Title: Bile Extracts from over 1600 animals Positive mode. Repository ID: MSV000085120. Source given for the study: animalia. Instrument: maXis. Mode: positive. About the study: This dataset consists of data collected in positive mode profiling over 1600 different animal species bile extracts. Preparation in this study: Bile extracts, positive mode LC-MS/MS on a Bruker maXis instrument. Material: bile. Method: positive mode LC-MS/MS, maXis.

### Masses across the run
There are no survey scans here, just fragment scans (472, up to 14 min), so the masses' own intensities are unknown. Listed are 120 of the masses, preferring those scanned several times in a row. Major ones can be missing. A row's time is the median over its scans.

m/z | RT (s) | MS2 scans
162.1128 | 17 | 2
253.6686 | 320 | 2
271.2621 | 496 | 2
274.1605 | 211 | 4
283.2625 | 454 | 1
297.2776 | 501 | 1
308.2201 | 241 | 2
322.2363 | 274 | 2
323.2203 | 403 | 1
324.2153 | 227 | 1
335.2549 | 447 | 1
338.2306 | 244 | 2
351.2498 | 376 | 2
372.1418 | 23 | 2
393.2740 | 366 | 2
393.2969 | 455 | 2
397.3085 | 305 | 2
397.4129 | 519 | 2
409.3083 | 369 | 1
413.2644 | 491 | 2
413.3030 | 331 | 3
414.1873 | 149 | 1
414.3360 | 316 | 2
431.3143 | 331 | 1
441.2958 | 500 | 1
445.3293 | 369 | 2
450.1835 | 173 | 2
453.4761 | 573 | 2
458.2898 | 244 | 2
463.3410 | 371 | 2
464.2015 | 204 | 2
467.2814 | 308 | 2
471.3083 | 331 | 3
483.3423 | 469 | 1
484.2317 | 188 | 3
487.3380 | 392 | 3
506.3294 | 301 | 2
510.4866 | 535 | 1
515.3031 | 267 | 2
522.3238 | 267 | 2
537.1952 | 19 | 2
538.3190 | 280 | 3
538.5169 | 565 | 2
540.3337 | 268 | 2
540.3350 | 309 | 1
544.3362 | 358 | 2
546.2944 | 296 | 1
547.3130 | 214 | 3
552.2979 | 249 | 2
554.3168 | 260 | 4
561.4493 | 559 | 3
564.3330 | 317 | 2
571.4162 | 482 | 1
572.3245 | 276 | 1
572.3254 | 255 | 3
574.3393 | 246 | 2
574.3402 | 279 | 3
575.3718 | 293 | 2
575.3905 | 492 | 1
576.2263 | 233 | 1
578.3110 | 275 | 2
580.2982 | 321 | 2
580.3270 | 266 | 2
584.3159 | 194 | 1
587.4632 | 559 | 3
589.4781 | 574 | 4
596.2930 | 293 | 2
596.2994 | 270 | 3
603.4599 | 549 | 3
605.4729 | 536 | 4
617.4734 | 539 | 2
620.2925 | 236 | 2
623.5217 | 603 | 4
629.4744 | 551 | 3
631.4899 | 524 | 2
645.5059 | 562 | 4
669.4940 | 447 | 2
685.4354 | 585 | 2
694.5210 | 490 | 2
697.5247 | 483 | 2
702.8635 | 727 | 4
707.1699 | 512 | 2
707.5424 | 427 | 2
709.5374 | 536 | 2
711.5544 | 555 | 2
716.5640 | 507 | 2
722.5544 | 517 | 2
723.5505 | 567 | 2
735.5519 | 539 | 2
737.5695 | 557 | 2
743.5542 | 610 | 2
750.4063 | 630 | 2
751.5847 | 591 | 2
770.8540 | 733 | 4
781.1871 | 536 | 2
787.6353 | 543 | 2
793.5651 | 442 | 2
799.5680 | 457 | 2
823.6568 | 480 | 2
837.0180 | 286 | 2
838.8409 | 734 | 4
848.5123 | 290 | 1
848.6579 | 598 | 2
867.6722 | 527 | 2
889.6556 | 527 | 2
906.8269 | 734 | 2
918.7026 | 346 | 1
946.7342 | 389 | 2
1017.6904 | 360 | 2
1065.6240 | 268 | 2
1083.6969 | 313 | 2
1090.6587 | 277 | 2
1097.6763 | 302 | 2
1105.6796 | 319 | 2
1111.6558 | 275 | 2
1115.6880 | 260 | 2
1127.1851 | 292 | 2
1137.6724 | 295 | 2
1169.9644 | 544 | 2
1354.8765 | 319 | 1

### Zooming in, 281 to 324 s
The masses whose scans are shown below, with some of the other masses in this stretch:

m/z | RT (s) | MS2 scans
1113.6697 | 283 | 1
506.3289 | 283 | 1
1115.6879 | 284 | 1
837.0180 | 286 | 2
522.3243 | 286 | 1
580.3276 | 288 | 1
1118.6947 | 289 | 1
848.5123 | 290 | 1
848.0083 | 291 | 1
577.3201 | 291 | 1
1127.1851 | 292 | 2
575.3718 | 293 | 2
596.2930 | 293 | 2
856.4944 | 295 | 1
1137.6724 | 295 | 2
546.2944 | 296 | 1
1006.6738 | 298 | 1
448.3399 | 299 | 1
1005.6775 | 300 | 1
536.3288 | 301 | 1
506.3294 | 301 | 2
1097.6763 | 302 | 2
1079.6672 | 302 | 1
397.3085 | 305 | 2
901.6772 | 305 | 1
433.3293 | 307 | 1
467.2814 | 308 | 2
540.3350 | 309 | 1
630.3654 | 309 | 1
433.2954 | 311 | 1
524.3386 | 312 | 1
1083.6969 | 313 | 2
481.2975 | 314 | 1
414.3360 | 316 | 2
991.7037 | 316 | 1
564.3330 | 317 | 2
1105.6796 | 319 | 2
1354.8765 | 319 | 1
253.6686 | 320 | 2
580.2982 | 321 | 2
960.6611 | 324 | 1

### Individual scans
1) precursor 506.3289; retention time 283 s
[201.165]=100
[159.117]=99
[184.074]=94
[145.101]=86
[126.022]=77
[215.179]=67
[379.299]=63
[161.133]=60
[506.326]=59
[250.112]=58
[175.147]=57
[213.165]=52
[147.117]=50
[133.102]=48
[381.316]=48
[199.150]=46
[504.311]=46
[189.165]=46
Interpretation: By mass alone: 161.133 C12H17+, 159.117 C12H15+, 147.117 C11H15+, 145.101 C11H13+, 133.102 C10H13+. Formula candidates: C29H48NO4S+, score 0.49. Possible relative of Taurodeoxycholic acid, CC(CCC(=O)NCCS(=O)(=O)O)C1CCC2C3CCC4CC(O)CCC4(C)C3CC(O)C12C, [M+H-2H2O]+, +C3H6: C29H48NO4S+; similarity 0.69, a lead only.

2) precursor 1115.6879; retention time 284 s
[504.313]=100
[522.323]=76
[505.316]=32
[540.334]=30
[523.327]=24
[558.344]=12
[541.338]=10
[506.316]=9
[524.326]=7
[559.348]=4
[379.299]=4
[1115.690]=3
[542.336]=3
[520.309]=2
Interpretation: Ion formula C58H103N2O14S2+; adduct and structure open. Some main peaks are unassigned, so the spectrum may be mixed.

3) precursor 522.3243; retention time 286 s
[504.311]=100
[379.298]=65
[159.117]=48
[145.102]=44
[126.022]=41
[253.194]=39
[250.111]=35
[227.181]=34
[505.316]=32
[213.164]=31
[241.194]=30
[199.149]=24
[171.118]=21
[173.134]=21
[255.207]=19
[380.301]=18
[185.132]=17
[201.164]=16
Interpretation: Assigned ions: 504.311 C29H46NO4S+, 379.298 C27H39O+. Level 3: related to the [M+H-2H2O]+ ion of Anhydroscymnol, CC(CCC1OCC1CO)C1CCC2C3C(O)CC4CC(O)CCC4(C)C3CC(O)C12C, with +C2H5NO2S (+107.0041 Da). Ion formula C29H48NO5S+. Reads as taurine added as an amide. The link is tentative.

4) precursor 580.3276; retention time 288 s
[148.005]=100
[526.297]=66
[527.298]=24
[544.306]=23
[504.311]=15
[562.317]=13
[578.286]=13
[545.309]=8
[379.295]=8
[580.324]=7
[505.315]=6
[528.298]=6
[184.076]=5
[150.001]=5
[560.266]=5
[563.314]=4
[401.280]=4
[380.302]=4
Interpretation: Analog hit: (((3a,7a,14a)-3,7,14-trihydroxy-24-oxocholan-24-yl)amino)ethanesulfonic acid | CC(CCC(=O)NCCS(=O)(=O)O)C1CCC2(O)C3C(O)CC4CC(O)CCC4(C)C3CCC12C | [M+Na]+ | delta +42.0470 | +C3H6. That gives C29H51NO7S ([M+Na]+). The link is tentative.

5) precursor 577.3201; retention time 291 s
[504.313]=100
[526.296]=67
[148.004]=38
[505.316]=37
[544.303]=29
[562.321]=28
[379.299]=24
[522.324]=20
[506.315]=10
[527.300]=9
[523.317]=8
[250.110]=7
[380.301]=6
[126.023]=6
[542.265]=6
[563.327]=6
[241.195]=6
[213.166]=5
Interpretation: Tentative composition C30H50NaO7S+. This ion alone may not settle the call.

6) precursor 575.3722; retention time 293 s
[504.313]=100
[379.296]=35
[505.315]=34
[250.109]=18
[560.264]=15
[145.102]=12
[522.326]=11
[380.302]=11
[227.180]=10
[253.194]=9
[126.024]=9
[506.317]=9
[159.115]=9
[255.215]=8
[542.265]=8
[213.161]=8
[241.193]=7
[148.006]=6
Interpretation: Assigned product ions: 504.313 C29H46NO4S+, 145.102 C11H13+. Ion C29H55N2O7S+, likely [M+NH4]+ of C29H51NO7S; structure open. Class: Steroids and steroid derivatives.
Ranked candidates for C29H51NO7S [M+NH4]+: CC(CCCC(C)C1CCC2C3C(O)CC4CC(O)CCC4(C)C3CC(O)C12C)C(=O)NCCS(=O)(=O)O: 47%; none of these: 53%

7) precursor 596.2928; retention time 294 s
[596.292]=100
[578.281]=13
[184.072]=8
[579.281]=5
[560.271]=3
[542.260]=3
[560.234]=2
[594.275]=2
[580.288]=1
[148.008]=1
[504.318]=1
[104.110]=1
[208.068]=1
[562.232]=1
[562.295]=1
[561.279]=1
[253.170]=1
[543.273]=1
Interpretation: Neutral losses: H2O to 578.281, 2 H2O to 560.271, 3 H2O to 542.260.

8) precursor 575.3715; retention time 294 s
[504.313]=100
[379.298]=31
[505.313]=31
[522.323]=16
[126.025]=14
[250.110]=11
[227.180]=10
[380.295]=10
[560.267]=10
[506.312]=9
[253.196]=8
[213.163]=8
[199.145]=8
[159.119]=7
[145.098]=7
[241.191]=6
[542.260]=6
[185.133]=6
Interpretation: Assigned ions: 522.323 C29H48NO5S+, 504.313 C29H46NO4S+, 250.110 C10H20NO4S+, 227.180 C17H23+. Ion C29H55N2O7S+, likely [M+NH4]+ of C29H51NO7S; structure open. Class: Steroids and steroid derivatives.
Ranked candidates for C29H51NO7S [M+NH4]+: CC(CCCC(C)C1CCC2C3C(O)CC4CC(O)CCC4(C)C3CC(O)C12C)C(=O)NCCS(=O)(=O)O: 47%; none of these: 53%

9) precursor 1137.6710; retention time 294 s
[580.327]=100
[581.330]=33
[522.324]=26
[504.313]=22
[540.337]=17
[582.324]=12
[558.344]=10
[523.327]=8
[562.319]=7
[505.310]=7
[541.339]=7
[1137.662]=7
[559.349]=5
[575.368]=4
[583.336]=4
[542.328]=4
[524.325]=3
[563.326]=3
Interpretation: Elutes with scan 6, and the two masses fit one molecule, C29H51NO7S, as [M+NH4]+ there and [2M+Na]+ here. The ion is then C58H102N2NaO14S2+.

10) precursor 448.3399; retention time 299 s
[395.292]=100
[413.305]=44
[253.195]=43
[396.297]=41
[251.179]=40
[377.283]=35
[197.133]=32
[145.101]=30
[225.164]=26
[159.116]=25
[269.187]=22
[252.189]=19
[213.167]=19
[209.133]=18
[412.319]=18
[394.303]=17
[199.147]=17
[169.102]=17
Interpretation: Neutral losses: H2O + NH3 to 413.305, 2 H2O to 412.319. Tentative composition C27H46NO4+.

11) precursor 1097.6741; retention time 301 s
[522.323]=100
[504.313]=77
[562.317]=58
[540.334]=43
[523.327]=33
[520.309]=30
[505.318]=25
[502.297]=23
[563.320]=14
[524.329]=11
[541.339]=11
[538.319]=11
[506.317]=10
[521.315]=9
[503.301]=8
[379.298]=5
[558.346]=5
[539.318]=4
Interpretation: Ion formula C52H104N2NaO16P2+; adduct and structure open. This ion alone may not settle the call. Some main peaks are unassigned, so the spectrum may be mixed.

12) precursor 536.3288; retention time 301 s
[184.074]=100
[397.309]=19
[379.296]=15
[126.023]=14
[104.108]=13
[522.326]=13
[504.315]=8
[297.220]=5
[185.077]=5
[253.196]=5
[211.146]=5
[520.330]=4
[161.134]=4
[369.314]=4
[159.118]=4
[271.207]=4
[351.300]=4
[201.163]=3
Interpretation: Ion C26H51NO8P+, likely [M+H]+ of C26H50NO8P; structure open. This scan alone may not settle the call.

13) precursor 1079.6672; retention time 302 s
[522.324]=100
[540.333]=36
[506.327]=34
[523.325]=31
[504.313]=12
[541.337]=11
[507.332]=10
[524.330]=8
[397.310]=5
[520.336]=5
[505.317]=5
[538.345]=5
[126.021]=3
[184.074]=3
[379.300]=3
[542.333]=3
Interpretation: Tentative composition C58H99N2O12S2+. This ion alone may not settle the call. Some main peaks are unassigned, so the spectrum may be mixed.

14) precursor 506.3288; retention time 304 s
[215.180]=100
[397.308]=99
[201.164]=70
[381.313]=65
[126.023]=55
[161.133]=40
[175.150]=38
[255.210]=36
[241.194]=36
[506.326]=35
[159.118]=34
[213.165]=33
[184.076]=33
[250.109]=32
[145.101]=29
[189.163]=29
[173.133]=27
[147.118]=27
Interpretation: By mass alone: 173.133 C13H17+, 161.133 C12H17+, 145.101 C11H13+. Formula candidates: C29H48NO4S+, score 0.50. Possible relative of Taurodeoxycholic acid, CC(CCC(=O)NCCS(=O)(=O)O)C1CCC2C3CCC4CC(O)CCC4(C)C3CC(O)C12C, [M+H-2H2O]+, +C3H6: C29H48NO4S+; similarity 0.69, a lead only.

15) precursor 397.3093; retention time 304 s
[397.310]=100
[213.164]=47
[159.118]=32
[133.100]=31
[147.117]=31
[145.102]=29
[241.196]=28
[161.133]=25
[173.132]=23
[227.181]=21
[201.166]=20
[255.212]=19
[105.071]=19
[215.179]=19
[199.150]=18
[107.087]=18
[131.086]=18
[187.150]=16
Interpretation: Fragments: 213.164 C16H21+, 159.118 C12H15+. Ion formula C27H41O2+; adduct and structure open. Class: Steroids and steroid derivatives.

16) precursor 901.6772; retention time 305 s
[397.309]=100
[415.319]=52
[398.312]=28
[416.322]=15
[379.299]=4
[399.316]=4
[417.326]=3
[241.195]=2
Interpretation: Peaks explained: 415.319 C27H43O3+, 397.309 C27H41O2+, 379.299 C27H39O+. Ion formula C54H93O10+; adduct and structure open. Class: Steroids and steroid derivatives.

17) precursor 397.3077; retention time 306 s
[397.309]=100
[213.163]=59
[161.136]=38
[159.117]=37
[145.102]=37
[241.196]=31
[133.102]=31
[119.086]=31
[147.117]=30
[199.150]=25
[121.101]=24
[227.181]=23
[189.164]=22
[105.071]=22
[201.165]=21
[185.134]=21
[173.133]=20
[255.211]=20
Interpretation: Ion formula C27H41O2+; adduct and structure open. Class: Steroids and steroid derivatives.

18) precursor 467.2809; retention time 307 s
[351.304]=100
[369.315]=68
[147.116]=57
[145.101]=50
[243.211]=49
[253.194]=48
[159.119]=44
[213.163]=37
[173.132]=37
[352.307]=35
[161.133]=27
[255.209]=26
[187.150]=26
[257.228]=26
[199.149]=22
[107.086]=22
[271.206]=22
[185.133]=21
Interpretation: Assigned ions: 369.315 C26H41O+, 243.211 C18H27+, 147.116 C11H15+, 145.101 C11H13+. Level 3: related to the [M+H-2H2O]+ ion of a known compound, CC(CCCC(C)(O)COS(=O)(=O)O)C1CCC2C3C(O)CC4CC(O)CCC4(C)C3CC(O)C12C, with -CH2O (-30.0106 Da). That gives C26H43O5S+. The formula is firmer than the structure.

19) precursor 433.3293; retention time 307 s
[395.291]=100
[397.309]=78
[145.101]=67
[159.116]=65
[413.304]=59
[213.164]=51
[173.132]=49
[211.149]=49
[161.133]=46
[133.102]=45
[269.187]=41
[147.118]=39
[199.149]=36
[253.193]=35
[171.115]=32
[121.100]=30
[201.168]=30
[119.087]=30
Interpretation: Level 3: related to the [M+H-H2O]+ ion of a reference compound, CC(CCCC(C)C1CCC2C3C(O)CC4CC(O)C(O)CC4(C)C3CC(O)C12C)C(=O)O, with -O (-15.9949 Da). Ion formula C27H45O4+. The link is tentative.

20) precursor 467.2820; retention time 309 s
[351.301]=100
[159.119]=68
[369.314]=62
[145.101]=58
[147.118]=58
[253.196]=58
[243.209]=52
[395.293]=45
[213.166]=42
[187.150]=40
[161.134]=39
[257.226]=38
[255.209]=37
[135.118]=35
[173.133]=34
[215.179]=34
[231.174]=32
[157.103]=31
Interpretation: Assigned product ions: 369.314 C26H41O+, 243.209 C18H27+, 213.166 C13H25S+, 159.119 C9H19S+, 147.118 C11H15+, 145.101 C11H13+. Level 3: related to the [M+H-2H2O]+ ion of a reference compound, CC(CCC(CCO)OS(=O)(=O)O)C1CCC2C3C(O)CC4CC(O)CCC4(C)C3CC(O)C12C, with -O (-15.9949 Da). That gives C26H43O5S+. Treat the relationship as a lead only.

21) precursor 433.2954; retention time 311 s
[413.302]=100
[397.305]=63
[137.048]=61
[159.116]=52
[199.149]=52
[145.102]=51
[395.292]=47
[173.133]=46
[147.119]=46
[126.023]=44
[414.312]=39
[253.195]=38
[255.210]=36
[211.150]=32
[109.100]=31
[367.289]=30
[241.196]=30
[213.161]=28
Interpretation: Assigned ions: 199.149 C15H19+, 159.116 C12H15+. Tentative composition C26H41O5+. Some main peaks are unassigned, so the spectrum may be mixed.

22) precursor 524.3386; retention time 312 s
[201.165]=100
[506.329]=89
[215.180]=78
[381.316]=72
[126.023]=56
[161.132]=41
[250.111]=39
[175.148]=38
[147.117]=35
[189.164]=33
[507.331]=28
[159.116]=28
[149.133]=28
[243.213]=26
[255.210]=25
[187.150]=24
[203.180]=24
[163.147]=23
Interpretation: Neutral losses: H2O to 506.329. [M+H-H2O]+ of C29H51NO6S; a weak lead is 3alpha,7alpha-dihydroxy-5beta-cholestan-26-oyl taurine, CC(CCCC(C)C1CCC2C3C(O)CC4CC(O)CCC4(C)C3CCC12C)C(=O)NCCS(=O)(=O)O or something close to it.
Ranked candidates for C29H51NO6S [M+H-H2O]+: 3alpha,7alpha-dihydroxy-5beta-cholestan-26-oyl taurine, CC(CCCC(C)C1CCC2C3C(O)CC4CC(O)CCC4(C)C3CCC12C)C(=O)NCCS(=O)(=O)O: 41%; none of these: 59%

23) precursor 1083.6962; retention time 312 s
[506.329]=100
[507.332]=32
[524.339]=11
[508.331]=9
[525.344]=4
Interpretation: Ion formula C58H103N2O12S2+; adduct and structure open.

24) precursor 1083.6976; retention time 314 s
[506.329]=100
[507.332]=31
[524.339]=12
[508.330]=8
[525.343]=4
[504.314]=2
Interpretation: Ion formula C58H103N2O12S2+; adduct and structure open.

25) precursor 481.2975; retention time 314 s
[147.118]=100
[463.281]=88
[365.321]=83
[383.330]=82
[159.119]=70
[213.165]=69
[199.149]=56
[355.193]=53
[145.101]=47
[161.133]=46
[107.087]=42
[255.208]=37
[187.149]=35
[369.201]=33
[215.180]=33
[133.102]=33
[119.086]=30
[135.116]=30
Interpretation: Ion C27H45O5S+, likely [M+H-2H2O]+ of C27H48O7S; structure open.
Ranked candidates for C27H48O7S [M+H-2H2O]+: CC(CCCC(C)C1CCC2C3C(O)CC4CC(O)CCC4(C)C3CC(O)C12C)COS(=O)(=O)O (in silico): 10%; none of these: 90%

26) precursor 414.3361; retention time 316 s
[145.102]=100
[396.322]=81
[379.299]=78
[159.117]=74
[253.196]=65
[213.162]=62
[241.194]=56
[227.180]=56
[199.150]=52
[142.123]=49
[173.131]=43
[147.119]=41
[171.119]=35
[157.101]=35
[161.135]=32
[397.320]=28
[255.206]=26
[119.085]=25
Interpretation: Ion C27H44NO2+, likely [M+H-2H2O]+ of C27H47NO4; structure open.
Ranked candidates for C27H47NO4 [M+H-2H2O]+: CC(CCCC(C)C1CCC2C3C(O)CC4CC(O)CCC4(C)C3CC(O)C12C)C(N)=O (in silico): 18%; CCC1C(O)C2C(CC(O)C3(C)C(C(C)CC(C)C(N)=O)CCC23)C2(C)CCC(O)CC12: 4%; none of these: 78%

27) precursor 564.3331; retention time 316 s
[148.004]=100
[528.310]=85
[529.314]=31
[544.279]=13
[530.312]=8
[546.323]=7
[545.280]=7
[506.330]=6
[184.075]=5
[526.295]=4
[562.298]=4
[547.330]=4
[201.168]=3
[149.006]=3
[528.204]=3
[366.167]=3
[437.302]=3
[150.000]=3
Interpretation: Fragments: 546.323 C29H49NNaO5S+, 148.004 C2H7NNaO3S+. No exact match. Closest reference: Taurodeoxycholic acid, CC(CCC(=O)NCCS(=O)(=O)O)C1CCC2C3CCC4CC(O)CCC4(C)C3CC(O)C12C ([M+Na]+ 522.2860), shifted by +42.0470 (+C3H6). Likely C29H51NO6S, observed as [M+Na]+. Treat the relationship as a lead only.

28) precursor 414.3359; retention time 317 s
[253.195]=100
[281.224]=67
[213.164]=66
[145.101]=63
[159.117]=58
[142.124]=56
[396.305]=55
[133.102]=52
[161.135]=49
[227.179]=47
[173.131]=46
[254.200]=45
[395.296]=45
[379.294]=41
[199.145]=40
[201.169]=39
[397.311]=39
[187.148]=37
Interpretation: Neutral losses: NH3 to 397.311. Assigned ions: 281.224 C21H29+, 253.195 C19H25+, 213.164 C16H21+, 145.101 C11H13+. Ion C27H44NO2+, likely [M+H-2H2O]+ of C27H47NO4; structure open.
Ranked candidates for C27H47NO4 [M+H-2H2O]+: CC(CCCC(C)C1CCC2C3C(O)CC4CC(O)CCC4(C)C3CC(O)C12C)C(N)=O (in silico): 18%; CCC1C(O)C2C(CC(O)C3(C)C(C(C)CC(C)C(N)=O)CCC23)C2(C)CCC(O)CC12: 4%; none of these: 78%

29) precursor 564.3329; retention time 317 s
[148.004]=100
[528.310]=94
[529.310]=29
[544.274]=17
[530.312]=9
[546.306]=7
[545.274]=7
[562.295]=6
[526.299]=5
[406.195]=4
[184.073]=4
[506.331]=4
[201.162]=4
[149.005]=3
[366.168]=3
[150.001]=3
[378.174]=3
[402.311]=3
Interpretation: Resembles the [M+Na]+ spectrum of Taurodeoxycholic acid (CC(CCC(=O)NCCS(=O)(=O)O)C1CCC2C3CCC4CC(O)CCC4(C)C3CC(O)C12C, m/z 522.2860); the precursor differs by +C3H6. That gives C29H51NO6S ([M+Na]+). The scaffold is a hypothesis.

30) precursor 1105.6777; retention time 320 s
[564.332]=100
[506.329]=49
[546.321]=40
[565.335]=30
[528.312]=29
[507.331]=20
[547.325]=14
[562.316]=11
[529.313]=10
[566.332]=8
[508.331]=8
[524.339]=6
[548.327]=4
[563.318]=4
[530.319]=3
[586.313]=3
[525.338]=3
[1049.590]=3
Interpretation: Elutes with scan 27, and together they fit one molecule, C29H51NO6S, as [M+Na]+ there and [2M+Na]+ here. The ion is then C58H102N2NaO12S2+.

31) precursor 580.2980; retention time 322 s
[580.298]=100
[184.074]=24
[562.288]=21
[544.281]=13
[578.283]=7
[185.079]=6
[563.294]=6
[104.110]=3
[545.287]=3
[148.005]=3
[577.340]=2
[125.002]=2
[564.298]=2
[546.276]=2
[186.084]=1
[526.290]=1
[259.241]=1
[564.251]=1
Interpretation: Neutral losses: H2O to 562.288, 2 H2O to 544.281.

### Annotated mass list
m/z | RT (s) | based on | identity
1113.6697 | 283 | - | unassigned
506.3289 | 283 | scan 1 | unassigned
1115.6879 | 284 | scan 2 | probably C58H103N2O14S2+ (the spectrum may be mixed)
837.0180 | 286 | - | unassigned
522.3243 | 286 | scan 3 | C29H48NO5S+
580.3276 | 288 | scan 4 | probably C29H51NO7S [M+Na]+
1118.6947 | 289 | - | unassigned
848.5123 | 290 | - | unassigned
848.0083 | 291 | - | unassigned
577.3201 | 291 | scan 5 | tentatively C30H50NaO7S+
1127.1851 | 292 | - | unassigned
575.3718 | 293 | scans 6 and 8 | probably C29H51NO7S [M+NH4]+
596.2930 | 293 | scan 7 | unassigned
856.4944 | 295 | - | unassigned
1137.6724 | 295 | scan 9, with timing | probably [2M+Na]+ of the molecule that gives 575.3718 (C29H51NO7S)
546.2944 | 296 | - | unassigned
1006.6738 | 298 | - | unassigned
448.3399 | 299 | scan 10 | tentatively C27H46NO4+
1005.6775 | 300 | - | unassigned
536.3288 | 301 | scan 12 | probably C26H50NO8P [M+H]+
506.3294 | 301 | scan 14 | unassigned
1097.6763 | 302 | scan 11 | probably C52H104N2NaO16P2+ (the spectrum may be mixed)
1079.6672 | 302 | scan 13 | tentatively C58H99N2O12S2+ (the spectrum may be mixed)
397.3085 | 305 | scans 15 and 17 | C27H41O2+
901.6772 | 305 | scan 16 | C54H93O10+
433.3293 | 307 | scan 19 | C27H45O4+
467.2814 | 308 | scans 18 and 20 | C26H43O5S+
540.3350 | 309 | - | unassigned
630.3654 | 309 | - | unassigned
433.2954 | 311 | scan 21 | tentatively C26H41O5+ (the spectrum may be mixed)
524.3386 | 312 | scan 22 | tentatively 3alpha,7alpha-dihydroxy-5beta-cholestan-26-oyl taurine or an isomer, C29H51NO6S [M+H-H2O]+
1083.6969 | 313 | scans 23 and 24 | C58H103N2O12S2+
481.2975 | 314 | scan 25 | probably C27H48O7S [M+H-2H2O]+
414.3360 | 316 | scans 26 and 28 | probably C27H47NO4 [M+H-2H2O]+
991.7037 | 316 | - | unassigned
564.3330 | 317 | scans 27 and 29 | probably C29H51NO6S [M+Na]+
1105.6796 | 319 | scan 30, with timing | probably [2M+Na]+ of the molecule that gives 564.3330 (C29H51NO6S)
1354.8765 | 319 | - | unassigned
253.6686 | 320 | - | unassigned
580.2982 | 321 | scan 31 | unassigned
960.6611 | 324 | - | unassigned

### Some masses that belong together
- At 293 s, 2 masses probably come from one molecule, C29H51NO7S: 575.3718 [M+NH4]+ and 1137.6724 [2M+Na]+.
- At 317 s, 2 masses probably come from one molecule, C29H51NO6S: 564.3330 [M+Na]+ and 1105.6796 [2M+Na]+.